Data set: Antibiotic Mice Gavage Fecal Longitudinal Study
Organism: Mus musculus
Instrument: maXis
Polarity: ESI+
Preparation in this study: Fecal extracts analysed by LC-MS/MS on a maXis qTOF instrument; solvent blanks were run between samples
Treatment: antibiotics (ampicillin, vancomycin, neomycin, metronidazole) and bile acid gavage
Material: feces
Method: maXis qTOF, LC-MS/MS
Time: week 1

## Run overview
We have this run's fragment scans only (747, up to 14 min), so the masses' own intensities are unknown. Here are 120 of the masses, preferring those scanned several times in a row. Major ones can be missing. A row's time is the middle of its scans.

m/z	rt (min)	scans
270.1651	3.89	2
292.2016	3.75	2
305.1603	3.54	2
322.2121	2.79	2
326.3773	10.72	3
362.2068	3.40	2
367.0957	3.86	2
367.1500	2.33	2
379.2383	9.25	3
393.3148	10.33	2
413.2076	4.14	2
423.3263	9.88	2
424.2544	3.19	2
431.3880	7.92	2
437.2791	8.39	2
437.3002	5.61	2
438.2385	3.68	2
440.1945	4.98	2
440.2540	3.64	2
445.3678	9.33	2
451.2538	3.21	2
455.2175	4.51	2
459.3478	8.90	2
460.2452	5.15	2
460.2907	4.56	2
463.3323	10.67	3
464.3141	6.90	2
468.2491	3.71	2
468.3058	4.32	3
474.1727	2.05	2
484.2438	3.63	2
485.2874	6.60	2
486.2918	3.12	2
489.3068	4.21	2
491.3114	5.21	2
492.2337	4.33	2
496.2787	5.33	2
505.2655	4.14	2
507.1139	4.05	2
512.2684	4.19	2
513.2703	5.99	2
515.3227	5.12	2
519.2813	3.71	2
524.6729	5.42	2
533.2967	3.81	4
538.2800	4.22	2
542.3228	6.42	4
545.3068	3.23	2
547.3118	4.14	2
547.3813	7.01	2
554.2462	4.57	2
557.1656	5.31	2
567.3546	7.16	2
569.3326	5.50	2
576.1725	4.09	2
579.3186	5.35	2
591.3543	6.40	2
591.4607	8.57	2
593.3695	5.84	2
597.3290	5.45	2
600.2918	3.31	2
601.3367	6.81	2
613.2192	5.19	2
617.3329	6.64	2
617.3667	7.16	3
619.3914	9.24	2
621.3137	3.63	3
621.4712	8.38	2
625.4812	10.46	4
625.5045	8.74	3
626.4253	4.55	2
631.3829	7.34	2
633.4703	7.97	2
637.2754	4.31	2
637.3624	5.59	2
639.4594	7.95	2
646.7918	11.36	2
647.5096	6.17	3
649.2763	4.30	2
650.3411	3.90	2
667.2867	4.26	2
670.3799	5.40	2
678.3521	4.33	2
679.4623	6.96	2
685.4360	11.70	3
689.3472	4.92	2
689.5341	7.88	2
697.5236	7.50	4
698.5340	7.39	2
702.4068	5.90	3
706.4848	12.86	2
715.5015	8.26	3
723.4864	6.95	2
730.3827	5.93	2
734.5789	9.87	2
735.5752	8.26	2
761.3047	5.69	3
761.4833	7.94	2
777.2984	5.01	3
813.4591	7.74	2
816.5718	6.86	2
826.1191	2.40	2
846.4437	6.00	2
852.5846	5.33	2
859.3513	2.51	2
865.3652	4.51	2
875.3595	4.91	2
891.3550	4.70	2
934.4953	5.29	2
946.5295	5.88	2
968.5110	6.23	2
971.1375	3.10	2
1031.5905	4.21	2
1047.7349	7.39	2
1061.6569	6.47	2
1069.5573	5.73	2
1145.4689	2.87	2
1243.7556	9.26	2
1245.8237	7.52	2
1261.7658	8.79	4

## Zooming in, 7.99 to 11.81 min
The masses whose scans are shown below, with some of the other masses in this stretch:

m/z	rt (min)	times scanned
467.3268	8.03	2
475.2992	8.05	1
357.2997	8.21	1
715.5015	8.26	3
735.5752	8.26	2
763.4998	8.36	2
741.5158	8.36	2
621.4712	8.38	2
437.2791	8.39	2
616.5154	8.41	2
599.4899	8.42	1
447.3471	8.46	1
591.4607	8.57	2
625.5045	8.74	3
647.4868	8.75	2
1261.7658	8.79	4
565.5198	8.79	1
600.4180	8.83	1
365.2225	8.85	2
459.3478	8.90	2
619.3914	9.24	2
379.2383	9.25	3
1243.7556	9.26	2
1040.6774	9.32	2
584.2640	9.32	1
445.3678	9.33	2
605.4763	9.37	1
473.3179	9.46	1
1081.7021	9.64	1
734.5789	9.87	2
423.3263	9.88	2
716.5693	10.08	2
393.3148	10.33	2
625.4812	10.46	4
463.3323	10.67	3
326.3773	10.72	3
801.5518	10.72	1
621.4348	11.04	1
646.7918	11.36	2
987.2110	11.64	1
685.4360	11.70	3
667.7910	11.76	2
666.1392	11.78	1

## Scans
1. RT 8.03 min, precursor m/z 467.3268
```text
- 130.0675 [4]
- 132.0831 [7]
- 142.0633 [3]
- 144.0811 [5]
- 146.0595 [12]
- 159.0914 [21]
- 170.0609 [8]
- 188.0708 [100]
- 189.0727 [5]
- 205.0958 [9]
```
FA 18:2 amide of tryptophan, C29H42N2O3, [M+H]+ (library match).
Fragment ions:
m/z 188.0708 C11H10NO2+
m/z 159.0914 C10H11N2+
m/z 146.0595 C9H8NO+
m/z 144.0811 C10H10N+

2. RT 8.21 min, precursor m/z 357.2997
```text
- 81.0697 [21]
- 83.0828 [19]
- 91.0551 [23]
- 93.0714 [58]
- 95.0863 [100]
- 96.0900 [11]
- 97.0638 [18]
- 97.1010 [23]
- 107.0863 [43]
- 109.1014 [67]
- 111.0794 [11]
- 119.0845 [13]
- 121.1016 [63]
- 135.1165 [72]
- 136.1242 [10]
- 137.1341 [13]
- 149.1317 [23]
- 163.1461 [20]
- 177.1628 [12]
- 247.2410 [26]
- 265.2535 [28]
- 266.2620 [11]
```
Likely formula C21H40O4 ([M+H]+, ion C21H41O4+). Confidence 0.92. Likely class: Glycerolipids. This scan alone may not settle the call.
Fragment ions:
m/z 265.2535 C18H33O+
m/z 247.2410 C18H31+
m/z 177.1628 C13H21+
m/z 149.1317 C11H17+
m/z 135.1165 C10H15+
m/z 121.1016 C9H13+
m/z 119.0845 C9H11+
m/z 111.0794 C7H11O+
m/z 109.1014 C8H13+
m/z 107.0863 C8H11+
m/z 97.1010 C7H13+
m/z 97.0638 C6H9O+
m/z 95.0863 C7H11+
m/z 91.0551 C7H7+
m/z 81.0697 C6H9+

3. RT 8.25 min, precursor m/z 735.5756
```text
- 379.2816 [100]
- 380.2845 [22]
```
Appears at about the same time as scan 2, and together they fit one molecule, C21H40O4, as [M+H]+ there and [2M+Na]+ here. The ion is then C42H80NaO8+.
Fragment ions:
m/z 379.2816 C21H40NaO4+

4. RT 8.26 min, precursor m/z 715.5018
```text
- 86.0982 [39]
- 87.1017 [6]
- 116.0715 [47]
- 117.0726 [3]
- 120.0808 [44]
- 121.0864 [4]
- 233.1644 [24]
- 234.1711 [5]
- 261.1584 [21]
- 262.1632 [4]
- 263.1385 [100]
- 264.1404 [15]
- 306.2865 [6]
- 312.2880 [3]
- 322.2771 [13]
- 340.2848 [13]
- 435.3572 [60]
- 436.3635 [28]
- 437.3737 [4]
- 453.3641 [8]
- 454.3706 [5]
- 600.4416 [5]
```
Likely formula C40H66N4O7 ([M+H]+, ion C40H67N4O7+). Confidence 0.96.
Fragment ions:
m/z 453.3641 C21H49N4O6+
m/z 437.3737 C26H49N2O3+
m/z 435.3572 C26H47N2O3+
m/z 340.2848 C20H38NO3+
m/z 263.1385 C14H19N2O3+
m/z 233.1644 C14H21N2O+
m/z 120.0808 C8H10N+
m/z 116.0715 C5H10NO2+

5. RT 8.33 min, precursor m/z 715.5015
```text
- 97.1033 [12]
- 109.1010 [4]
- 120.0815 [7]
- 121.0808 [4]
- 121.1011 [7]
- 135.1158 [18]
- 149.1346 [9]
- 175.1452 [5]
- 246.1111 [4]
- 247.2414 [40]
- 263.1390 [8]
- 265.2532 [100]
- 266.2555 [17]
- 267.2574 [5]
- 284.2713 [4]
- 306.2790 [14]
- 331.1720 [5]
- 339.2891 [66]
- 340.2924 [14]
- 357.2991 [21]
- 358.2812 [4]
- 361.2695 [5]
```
Likely formula C40H66N4O7 ([M+H]+, ion C40H67N4O7+). Confidence 0.85. Likely class: Polypeptides. This scan alone may not settle the call.
Fragment ions:
m/z 361.2695 C18H37N2O5+
m/z 357.2991 C21H41O4+
m/z 339.2891 C21H39O3+
m/z 306.2790 C20H36NO+
m/z 265.2532 C18H33O+
m/z 263.1390 C14H19N2O3+
m/z 247.2414 C18H31+
m/z 135.1158 C10H15+
m/z 121.1011 C9H13+
m/z 120.0815 C8H10N+
m/z 109.1010 C8H13+

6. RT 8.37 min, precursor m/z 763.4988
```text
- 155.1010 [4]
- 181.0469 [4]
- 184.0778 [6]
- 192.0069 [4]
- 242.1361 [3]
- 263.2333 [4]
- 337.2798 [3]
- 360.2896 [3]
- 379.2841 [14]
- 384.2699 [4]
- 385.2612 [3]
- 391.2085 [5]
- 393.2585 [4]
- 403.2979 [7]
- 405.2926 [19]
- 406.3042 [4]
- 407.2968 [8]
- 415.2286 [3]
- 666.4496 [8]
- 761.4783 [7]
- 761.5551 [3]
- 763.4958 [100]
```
Likely formula C42H68N4O7 ([M+Na]+, ion C42H68N4NaO7+). This ion alone may not settle the call. Confidence 0.86.
Fragment ions:
m/z 763.4958 C42H68N4NaO7+ precursor
m/z 406.3042 C21H41N3NaO3+
m/z 385.2612 C25H34N2Na+
m/z 360.2896 C23H38NO2+
m/z 337.2798 C15H37N4O4+
m/z 242.1361 C10H21NNaO4+
m/z 181.0469 C7H10NaO4+

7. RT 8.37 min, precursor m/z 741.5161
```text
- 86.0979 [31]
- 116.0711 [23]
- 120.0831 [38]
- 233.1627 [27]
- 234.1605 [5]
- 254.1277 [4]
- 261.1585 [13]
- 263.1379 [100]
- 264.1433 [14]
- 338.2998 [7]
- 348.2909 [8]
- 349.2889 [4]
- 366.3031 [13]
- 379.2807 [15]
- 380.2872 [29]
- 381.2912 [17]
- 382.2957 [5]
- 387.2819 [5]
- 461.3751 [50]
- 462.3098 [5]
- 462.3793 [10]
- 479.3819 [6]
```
Comes out with scan 6, and the two masses fit one molecule, C42H68N4O7, as [M+Na]+ there and [M+H]+ here. The ion is then C42H69N4O7+.
Fragment ions:
m/z 462.3098 C29H40N3O2+
m/z 461.3751 C28H49N2O3+
m/z 381.2912 C25H37N2O+
m/z 379.2807 C18H39N2O6+
m/z 366.3031 C25H38N2+•
m/z 349.2889 C26H37+
m/z 348.2909 C22H38NO2+
m/z 263.1379 C14H19N2O3+
m/z 261.1585 C15H21N2O2+
m/z 254.1277 C15H16N3O+
m/z 234.1605 C13H20N3O+
m/z 116.0711 C5H10NO2+

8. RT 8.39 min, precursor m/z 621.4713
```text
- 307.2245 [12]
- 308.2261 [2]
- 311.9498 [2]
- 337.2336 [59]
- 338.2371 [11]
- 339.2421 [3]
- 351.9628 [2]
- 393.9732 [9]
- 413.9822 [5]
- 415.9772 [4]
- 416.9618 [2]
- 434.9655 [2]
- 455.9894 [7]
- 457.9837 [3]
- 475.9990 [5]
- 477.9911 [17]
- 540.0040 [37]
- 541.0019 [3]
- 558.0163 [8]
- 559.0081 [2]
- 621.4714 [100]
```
Best ion formula, uncertain: C35H66NaO7+. This scan alone may not settle the call.

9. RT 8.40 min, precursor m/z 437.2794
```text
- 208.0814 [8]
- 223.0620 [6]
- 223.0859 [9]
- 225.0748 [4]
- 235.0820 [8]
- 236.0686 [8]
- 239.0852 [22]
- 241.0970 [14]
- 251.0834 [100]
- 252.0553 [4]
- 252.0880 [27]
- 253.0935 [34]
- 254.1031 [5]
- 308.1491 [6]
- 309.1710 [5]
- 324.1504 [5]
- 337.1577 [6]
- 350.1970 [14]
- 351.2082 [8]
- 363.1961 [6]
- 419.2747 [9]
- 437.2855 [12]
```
Likely formula C27H36N2O3 ([M+H]+, ion C27H37N2O3+).

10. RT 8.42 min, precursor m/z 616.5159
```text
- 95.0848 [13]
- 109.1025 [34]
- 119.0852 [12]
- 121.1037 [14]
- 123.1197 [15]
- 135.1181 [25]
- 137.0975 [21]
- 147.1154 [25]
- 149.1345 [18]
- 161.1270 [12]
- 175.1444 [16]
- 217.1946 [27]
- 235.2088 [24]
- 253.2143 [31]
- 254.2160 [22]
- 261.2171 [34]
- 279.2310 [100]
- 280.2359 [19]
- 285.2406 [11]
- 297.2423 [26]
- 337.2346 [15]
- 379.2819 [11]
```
The ion is C35H70NO7+. This scan alone may not settle the call.

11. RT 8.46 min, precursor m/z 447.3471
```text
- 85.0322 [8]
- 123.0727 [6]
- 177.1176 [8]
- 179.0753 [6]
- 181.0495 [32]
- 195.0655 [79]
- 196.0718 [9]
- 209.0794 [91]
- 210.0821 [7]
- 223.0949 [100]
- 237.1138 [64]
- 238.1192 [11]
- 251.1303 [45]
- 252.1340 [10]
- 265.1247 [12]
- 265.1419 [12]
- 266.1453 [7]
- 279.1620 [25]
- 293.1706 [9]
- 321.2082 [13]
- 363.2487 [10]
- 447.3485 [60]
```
Formula: undetermined. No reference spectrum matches.

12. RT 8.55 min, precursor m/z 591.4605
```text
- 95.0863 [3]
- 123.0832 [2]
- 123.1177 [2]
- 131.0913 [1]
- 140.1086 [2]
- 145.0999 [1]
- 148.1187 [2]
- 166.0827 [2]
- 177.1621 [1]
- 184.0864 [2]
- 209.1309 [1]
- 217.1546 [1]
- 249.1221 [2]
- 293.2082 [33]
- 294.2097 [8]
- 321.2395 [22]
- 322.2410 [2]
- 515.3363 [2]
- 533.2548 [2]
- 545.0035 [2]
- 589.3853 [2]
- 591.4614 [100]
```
Best ion formula, uncertain: C34H64NaO6+. This scan alone may not settle the call. Confidence 0.71.
Fragment ions:
m/z 591.4614 C34H64NaO6+ precursor
m/z 321.2395 C18H34NaO3+
m/z 293.2082 C16H30NaO3+
m/z 123.1177 C9H15+
m/z 95.0863 C7H11+

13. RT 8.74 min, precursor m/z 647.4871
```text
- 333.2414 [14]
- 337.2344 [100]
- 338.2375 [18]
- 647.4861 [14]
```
Best ion formula, uncertain: C37H68NaO7+. This ion alone may not settle the call. Confidence 0.58.
Fragment ions:
m/z 647.4861 C37H68NaO7+ precursor
m/z 337.2344 C18H34NaO4+
m/z 333.2414 C21H33O3+

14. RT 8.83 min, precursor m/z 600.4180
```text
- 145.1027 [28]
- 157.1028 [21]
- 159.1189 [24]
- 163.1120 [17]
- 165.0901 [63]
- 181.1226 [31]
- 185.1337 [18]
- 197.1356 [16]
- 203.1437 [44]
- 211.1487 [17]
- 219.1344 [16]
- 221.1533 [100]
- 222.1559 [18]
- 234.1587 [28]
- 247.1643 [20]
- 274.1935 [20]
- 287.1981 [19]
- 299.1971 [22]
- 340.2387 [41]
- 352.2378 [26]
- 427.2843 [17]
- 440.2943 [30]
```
Small ions: 163.1120 C11H15O+. Formula: undetermined. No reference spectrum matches.

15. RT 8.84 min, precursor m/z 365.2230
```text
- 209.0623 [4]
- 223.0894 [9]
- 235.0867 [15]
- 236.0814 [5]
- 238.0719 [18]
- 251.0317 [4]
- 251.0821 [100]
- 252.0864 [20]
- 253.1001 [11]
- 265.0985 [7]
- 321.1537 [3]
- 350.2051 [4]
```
Likely formula C23H28N2O2 ([M+H]+, ion C23H29N2O2+). Confidence 0.89. Likely class: Anthracenes. This scan alone may not settle the call.
Candidates for C23H28N2O2 [M+H]+, with the chance of each:
1-(methylamino)-4-(octylamino)anthracene-9,10-dione, CCCCCCCCNc1ccc(NC)c2c1C(=O)c1ccccc1C2=O 38%
1-(2-ethylhexylamino)-4-(methylamino)anthracene-9,10-dione, CCCCC(CC)CNc1ccc(NC)c2c1C(=O)c1ccccc1C2=O 15%
none of these 47%
Fragment ions:
m/z 251.0821 C15H11N2O2+
m/z 235.0867 C15H11N2O+

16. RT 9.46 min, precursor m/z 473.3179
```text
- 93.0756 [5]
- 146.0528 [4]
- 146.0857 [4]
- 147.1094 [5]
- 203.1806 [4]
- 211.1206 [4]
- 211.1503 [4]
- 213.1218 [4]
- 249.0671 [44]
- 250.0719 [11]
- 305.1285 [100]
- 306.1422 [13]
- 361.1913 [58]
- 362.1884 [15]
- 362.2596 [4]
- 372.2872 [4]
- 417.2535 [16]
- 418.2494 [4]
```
Likely formula C29H45O3P ([M+H]+, ion C29H46O3P+). Confidence 0.89. Likely class: Benzene and substituted derivatives.
Candidates for C29H45O3P [M+H]+, with the chance of each:
CC(C)(C)c1ccc(OP(C)(=O)Oc2ccc(C(C)(C)C)cc2C(C)(C)C)c(C(C)(C)C)c1 25%
bis(2,4-ditert-butylphenyl) methyl phosphite, COP(Oc1ccc(C(C)(C)C)cc1C(C)(C)C)Oc1ccc(C(C)(C)C)cc1C(C)(C)C 14%
Cc1cc(C(C)(C)C)c(OP(O)Oc2ccc(C(C)(C)C)cc2C(C)(C)C)c(C(C)(C)C)c1 11%
none of these 50%
Fragment ions:
m/z 417.2535 C25H38O3P+
m/z 361.1913 C21H30O3P+
m/z 305.1285 C17H22O3P+
m/z 249.0671 C13H14O3P+

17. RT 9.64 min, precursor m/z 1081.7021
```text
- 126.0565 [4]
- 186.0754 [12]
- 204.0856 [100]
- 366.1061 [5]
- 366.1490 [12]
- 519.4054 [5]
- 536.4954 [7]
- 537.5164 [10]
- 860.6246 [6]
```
[M+H]+ of C54H100N2O19; a weak lead is GA2 t18:0/16:1, CCCCCCCCCC=CCCCCC(=O)NC(COC1OC(CO)C(OC2OC(CO)C(OC3OC(CO)C(O)C(O)C3NC(C)=O)C(O)C2O)C(O)C1O)C(O)C(O)CCCCCCCCCCCCCC or something close to it. This scan alone may not settle the call. Confidence 0.50.
Fragment ions:
m/z 519.4054 C32H55O5+
m/z 366.1490 C25H20NO2+
m/z 204.0856 C8H14NO5+
m/z 186.0754 C8H12NO4+

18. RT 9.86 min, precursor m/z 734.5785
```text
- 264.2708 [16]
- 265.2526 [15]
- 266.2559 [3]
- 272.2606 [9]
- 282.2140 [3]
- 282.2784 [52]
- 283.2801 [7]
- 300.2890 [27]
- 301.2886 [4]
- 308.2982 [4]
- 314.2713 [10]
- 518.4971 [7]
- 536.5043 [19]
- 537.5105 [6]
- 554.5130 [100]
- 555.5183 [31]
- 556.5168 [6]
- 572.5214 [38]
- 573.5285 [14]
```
Likely formula C40H79NO10 ([M+H]+, ion C40H80NO10+). Confidence 0.95. Likely class: Sphingolipids.
Fragment ions:
m/z 554.5130 C34H68NO4+
m/z 536.5043 C34H66NO3+
m/z 300.2890 C18H38NO2+
m/z 282.2784 C18H36NO+
m/z 265.2526 C18H33O+

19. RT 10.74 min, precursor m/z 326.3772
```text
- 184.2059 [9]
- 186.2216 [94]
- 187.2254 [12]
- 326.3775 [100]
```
Didecyl-dimethylammonium, CCCCCCCCCC[N+](C)(C)CCCCCCCCCC or a close isomer (C22H48N, [M]+). Confidence 0.96. Likely class: Organonitrogen compounds.
Fragment ions:
m/z 326.3775 C22H48N+ precursor
m/z 186.2216 C12H28N+
m/z 184.2059 C12H26N+

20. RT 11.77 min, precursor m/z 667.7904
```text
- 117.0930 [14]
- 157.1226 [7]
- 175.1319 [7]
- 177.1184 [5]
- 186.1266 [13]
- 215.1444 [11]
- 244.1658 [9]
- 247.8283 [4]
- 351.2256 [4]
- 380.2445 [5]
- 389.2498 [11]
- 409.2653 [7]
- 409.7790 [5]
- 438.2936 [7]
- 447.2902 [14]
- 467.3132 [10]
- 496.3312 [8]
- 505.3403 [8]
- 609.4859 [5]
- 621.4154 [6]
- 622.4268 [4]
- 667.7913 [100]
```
Small ions: 157.1226 C9H17O2+. Formula: undetermined. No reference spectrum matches.

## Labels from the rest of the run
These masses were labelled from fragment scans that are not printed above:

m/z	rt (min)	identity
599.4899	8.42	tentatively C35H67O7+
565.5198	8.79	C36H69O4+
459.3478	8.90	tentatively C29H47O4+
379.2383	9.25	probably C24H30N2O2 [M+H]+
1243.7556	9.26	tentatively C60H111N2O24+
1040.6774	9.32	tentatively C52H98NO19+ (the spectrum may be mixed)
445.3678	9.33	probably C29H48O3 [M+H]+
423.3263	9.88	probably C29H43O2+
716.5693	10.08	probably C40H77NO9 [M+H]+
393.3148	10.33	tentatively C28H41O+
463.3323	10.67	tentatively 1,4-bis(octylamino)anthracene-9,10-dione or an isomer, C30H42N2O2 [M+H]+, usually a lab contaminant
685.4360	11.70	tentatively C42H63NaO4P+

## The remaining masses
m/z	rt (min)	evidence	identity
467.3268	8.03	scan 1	putatively FA 18:2 amide of tryptophan, C29H42N2O3 [M+H]+
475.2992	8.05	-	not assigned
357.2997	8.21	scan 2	probably C21H40O4 [M+H]+
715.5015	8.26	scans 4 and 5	probably C40H66N4O7 [M+H]+
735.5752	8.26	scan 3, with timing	probably [2M+Na]+ of the molecule that gives 357.2997 (C21H40O4)
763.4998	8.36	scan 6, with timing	probably [M+Na]+ of the molecule that gives 741.5158 (C42H68N4O7)
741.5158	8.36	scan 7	probably C42H68N4O7 [M+H]+
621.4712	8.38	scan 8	tentatively C35H66NaO7+
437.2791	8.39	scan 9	probably C27H36N2O3 [M+H]+
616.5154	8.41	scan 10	probably C35H70NO7+
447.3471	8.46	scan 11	not assigned
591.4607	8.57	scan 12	tentatively C34H64NaO6+
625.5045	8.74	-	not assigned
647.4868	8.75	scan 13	tentatively C37H68NaO7+
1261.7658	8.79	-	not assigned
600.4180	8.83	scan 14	not assigned
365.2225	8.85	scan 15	probably C23H28N2O2 [M+H]+
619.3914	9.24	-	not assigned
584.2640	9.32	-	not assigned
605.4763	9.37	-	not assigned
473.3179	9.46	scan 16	probably C29H45O3P [M+H]+
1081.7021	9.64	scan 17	tentatively GA2 t18:0/16:1 or an isomer, C54H100N2O19 [M+H]+
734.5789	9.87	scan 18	probably C40H79NO10 [M+H]+
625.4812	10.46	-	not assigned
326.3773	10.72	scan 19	Didecyl-dimethylammonium or an isomer, C22H48N [M]+, usually a lab contaminant
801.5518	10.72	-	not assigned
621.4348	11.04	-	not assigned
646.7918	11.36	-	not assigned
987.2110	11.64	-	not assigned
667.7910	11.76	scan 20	not assigned
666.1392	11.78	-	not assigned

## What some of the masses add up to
- At 8.21 min, 2 masses probably come from one molecule, C21H40O4: 357.2997 [M+H]+ and 735.5752 [2M+Na]+.
- At 8.36 min, 2 masses probably come from one molecule, C42H68N4O7: 741.5158 [M+H]+ and 763.4998 [M+Na]+.